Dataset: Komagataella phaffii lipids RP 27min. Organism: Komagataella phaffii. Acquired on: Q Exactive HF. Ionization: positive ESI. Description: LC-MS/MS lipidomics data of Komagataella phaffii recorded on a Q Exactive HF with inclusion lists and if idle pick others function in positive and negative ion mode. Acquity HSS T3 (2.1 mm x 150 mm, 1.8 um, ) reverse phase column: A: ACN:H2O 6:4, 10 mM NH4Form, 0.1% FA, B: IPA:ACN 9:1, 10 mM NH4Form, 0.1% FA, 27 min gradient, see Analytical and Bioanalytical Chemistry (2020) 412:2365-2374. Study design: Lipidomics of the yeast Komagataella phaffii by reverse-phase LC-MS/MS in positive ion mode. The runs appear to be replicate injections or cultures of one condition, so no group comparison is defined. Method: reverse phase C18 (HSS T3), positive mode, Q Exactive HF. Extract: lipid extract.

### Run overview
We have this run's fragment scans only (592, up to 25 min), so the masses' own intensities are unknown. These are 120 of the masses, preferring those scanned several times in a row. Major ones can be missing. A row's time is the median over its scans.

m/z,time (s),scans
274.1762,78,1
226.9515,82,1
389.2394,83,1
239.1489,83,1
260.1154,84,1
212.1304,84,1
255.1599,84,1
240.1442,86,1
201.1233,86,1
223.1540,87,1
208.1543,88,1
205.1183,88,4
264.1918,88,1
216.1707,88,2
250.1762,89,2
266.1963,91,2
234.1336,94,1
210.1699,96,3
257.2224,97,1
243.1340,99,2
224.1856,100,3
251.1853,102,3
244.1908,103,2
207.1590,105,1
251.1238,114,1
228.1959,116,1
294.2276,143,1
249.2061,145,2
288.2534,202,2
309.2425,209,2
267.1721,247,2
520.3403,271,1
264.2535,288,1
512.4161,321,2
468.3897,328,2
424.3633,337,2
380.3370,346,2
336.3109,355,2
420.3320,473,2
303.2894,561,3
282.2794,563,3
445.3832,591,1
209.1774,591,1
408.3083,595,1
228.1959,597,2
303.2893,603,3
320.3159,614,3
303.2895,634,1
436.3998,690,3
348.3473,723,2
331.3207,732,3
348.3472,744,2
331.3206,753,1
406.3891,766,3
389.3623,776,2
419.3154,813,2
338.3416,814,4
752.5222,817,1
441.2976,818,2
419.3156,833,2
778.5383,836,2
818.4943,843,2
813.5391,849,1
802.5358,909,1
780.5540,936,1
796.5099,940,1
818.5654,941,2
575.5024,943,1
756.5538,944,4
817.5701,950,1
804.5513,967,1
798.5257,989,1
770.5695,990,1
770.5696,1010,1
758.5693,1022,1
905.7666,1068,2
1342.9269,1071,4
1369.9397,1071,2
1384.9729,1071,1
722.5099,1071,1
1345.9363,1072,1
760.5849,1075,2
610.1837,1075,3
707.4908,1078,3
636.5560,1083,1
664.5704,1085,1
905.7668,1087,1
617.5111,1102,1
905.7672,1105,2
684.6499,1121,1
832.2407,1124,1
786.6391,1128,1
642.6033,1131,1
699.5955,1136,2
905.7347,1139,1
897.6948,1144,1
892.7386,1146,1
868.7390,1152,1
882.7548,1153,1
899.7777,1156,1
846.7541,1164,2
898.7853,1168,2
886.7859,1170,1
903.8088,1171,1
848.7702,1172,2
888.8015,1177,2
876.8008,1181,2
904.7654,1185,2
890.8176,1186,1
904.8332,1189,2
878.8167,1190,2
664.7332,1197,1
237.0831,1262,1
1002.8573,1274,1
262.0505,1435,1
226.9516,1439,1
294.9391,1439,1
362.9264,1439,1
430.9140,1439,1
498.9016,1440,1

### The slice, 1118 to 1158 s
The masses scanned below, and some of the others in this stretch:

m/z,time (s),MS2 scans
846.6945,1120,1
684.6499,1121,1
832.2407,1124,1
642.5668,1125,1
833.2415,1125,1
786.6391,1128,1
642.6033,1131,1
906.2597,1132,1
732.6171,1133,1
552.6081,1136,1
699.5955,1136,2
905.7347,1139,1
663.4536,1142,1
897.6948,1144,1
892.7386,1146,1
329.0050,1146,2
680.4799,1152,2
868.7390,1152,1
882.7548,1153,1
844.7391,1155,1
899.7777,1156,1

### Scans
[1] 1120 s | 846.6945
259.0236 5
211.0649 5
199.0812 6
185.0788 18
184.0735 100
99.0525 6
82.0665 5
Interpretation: phosphatidylcholine; PC 40:0; C48H96NO8P; [M+H]+.
Peak formulas, by exact mass: m/z 82.0665 C5H8N+

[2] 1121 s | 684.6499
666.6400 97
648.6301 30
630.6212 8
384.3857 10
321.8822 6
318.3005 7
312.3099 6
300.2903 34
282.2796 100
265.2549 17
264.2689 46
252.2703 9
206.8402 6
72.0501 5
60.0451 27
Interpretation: Tentative composition C42H86NO5+. The call may need more than this one scan.

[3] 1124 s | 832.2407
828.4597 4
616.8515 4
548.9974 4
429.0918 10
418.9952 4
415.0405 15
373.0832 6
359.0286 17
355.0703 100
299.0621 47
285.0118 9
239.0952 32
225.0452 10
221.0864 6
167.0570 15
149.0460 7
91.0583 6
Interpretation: Reads as siloxane background ion.

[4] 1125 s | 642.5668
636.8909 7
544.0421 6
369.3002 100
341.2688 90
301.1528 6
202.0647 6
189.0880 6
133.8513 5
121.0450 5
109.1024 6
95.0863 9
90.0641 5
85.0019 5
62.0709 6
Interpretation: The ion is C38H76NO6+.

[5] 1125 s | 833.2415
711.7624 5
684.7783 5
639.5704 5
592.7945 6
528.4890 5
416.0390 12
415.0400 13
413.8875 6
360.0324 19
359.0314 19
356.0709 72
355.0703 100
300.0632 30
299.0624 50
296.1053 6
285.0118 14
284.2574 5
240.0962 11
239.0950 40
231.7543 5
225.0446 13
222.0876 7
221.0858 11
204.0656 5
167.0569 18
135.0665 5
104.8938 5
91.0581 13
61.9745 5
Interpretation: Reads as siloxane background ion.

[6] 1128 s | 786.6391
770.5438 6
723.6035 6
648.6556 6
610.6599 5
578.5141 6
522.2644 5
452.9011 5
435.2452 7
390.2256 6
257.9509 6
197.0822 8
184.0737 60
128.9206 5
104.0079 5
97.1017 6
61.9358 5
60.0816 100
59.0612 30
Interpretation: Level 4: C45H89NO7P+.
Peak formulas, by exact mass: m/z 60.0816 C3H10N+; m/z 97.1017 C7H13+; m/z 197.0822 C10H13O4+

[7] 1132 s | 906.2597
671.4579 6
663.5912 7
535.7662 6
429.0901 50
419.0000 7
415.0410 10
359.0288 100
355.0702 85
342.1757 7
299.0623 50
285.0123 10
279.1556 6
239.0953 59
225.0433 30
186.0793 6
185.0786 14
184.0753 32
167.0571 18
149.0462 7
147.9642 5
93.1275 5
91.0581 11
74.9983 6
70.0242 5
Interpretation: Reads as siloxane background ion.

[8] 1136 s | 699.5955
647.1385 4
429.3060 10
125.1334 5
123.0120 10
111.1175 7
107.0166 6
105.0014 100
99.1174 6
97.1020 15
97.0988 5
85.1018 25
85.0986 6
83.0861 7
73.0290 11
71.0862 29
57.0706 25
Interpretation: Ion C42H83O5S+, likely [M+H]+ of C42H82O5S; structure open. Likely class: Carboxylic acids and derivatives.
Peak formulas, by exact mass: m/z 57.0706 C4H9+; m/z 71.0862 C5H11+; m/z 73.0290 C3H5O2+; m/z 83.0861 C6H11+; m/z 85.1018 C6H13+; m/z 97.1020 C7H13+; m/z 99.1174 C7H15+; m/z 105.0014 C3H5O2S+; m/z 107.0166 C3H7O2S+; m/z 111.1175 C8H15+; m/z 123.0120 C3H7O3S+; m/z 125.1334 C9H17+; m/z 429.3060 C24H45O4S+

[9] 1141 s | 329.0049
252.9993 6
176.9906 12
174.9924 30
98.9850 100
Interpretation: Candidate ion formulas, none certain: C6H11N4O8P2+ 0.10.

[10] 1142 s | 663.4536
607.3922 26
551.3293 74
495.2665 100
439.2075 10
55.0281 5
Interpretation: The ion is C42H64O4P+. A better scan would help confirm this.

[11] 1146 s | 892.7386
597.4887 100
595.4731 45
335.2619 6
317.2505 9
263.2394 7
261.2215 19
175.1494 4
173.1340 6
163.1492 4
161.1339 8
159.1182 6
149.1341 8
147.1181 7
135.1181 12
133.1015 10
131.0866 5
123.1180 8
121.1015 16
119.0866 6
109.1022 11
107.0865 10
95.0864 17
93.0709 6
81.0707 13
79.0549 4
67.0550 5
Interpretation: The ion is C57H98NO6+.

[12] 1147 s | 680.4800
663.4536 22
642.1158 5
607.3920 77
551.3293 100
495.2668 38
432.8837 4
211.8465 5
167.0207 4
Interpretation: Tentative composition C42H67NO4P+. The call may need more than this one scan.

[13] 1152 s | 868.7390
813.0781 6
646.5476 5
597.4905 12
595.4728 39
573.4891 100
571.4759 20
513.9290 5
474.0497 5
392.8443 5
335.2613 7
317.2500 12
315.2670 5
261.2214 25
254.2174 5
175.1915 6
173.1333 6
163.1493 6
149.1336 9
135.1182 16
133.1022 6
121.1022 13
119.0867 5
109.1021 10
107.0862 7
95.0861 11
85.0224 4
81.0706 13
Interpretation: triacylglycerol; TG 52:6; C55H94O6; [M+NH4]+.
Peak formulas, by exact mass: m/z 81.0706 C6H9+; m/z 95.0861 C7H11+; m/z 107.0862 C8H11+; m/z 109.1021 C8H13+; m/z 119.0867 C9H11+; m/z 121.1022 C9H13+; m/z 133.1022 C10H13+; m/z 135.1182 C10H15+; m/z 149.1336 C11H17+; m/z 163.1493 C12H19+; m/z 173.1333 C13H17+; m/z 317.2500 C21H33O2+; m/z 335.2613 C21H35O3+; m/z 571.4759 C37H63O4+; m/z 646.5476 C40H72NO5+

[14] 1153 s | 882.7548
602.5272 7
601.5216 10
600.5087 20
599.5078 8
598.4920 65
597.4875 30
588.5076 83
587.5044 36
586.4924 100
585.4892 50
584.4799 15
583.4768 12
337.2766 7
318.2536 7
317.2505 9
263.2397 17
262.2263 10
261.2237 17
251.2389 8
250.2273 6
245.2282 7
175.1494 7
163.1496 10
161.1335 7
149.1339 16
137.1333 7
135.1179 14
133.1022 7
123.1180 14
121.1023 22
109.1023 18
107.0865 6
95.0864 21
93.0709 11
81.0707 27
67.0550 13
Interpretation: [M+NH4]+ of TG 53:6, C56H96O6 (rule-based lipid annotation). Sum composition; the individual chains are not resolved.
Peak formulas, by exact mass: m/z 67.0550 C5H7+; m/z 81.0707 C6H9+; m/z 93.0709 C7H9+; m/z 95.0864 C7H11+; m/z 107.0865 C8H11+; m/z 109.1023 C8H13+; m/z 121.1023 C9H13+; m/z 123.1180 C9H15+; m/z 133.1022 C10H13+; m/z 135.1179 C10H15+; m/z 137.1333 C10H17+; m/z 149.1339 C11H17+; m/z 161.1335 C12H17+; m/z 163.1496 C12H19+; m/z 175.1494 C13H19+; m/z 245.2282 C18H29+; m/z 251.2389 C17H31O+; m/z 261.2237 C18H29O+; m/z 263.2397 C18H31O+; m/z 317.2505 C21H33O2+; m/z 337.2766 C21H37O3+; m/z 583.4768 C38H63O4+; m/z 599.5078 C39H67O4+

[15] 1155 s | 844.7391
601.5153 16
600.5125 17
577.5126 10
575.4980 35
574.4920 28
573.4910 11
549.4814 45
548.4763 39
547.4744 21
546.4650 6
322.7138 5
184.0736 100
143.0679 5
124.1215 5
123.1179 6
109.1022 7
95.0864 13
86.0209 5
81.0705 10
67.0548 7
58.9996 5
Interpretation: Formula only (level 4): ion C53H98NO6+; adduct uncertain.
Peak formulas, by exact mass: m/z 67.0548 C5H7+; m/z 81.0705 C6H9+; m/z 95.0864 C7H11+; m/z 109.1022 C8H13+; m/z 123.1179 C9H15+; m/z 549.4814 C34H63NO4+•; m/z 573.4910 C37H65O4+; m/z 575.4980 C36H65NO4+•; m/z 577.5126 C36H67NO4+•

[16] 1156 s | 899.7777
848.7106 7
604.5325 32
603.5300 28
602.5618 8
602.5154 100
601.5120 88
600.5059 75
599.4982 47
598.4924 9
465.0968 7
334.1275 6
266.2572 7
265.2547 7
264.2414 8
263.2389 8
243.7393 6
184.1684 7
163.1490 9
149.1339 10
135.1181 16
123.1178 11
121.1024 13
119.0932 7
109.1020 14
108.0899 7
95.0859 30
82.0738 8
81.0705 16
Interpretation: Fragments with one fitting formula: 163.1490 C12H19+, 149.1339 C11H17+, 135.1181 C10H15+, 123.1178 C9H15+, 121.1024 C9H13+, 109.1020 C8H13+, 95.0859 C7H11+, 81.0705 C6H9+.

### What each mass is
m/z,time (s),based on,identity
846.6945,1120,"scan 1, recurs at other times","PC 40:0, C48H96NO8P [M+H]+ (perhaps background, or a peak's tail)"
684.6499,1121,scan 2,tentatively C42H86NO5+
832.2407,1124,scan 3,probably a siloxane background ion
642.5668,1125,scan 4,probably C38H76NO6+
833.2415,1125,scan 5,probably a siloxane background ion
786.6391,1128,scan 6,C45H89NO7P+
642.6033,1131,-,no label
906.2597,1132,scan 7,probably a siloxane background ion
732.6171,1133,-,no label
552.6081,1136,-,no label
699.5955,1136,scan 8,probably C42H82O5S [M+H]+
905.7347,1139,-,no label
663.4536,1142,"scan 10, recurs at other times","probably C42H64O4P+ (perhaps background, or a peak's tail)"
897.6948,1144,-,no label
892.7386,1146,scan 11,probably C57H98NO6+
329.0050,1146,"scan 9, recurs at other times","no label (perhaps background, or a peak's tail)"
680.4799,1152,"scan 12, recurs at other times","tentatively C42H67NO4P+ (perhaps background, or a peak's tail)"
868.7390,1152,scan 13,"TG 52:6, C55H94O6 [M+NH4]+"
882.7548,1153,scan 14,"TG 53:6, C56H96O6 [M+NH4]+"
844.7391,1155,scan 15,C53H98NO6+
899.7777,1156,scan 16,no label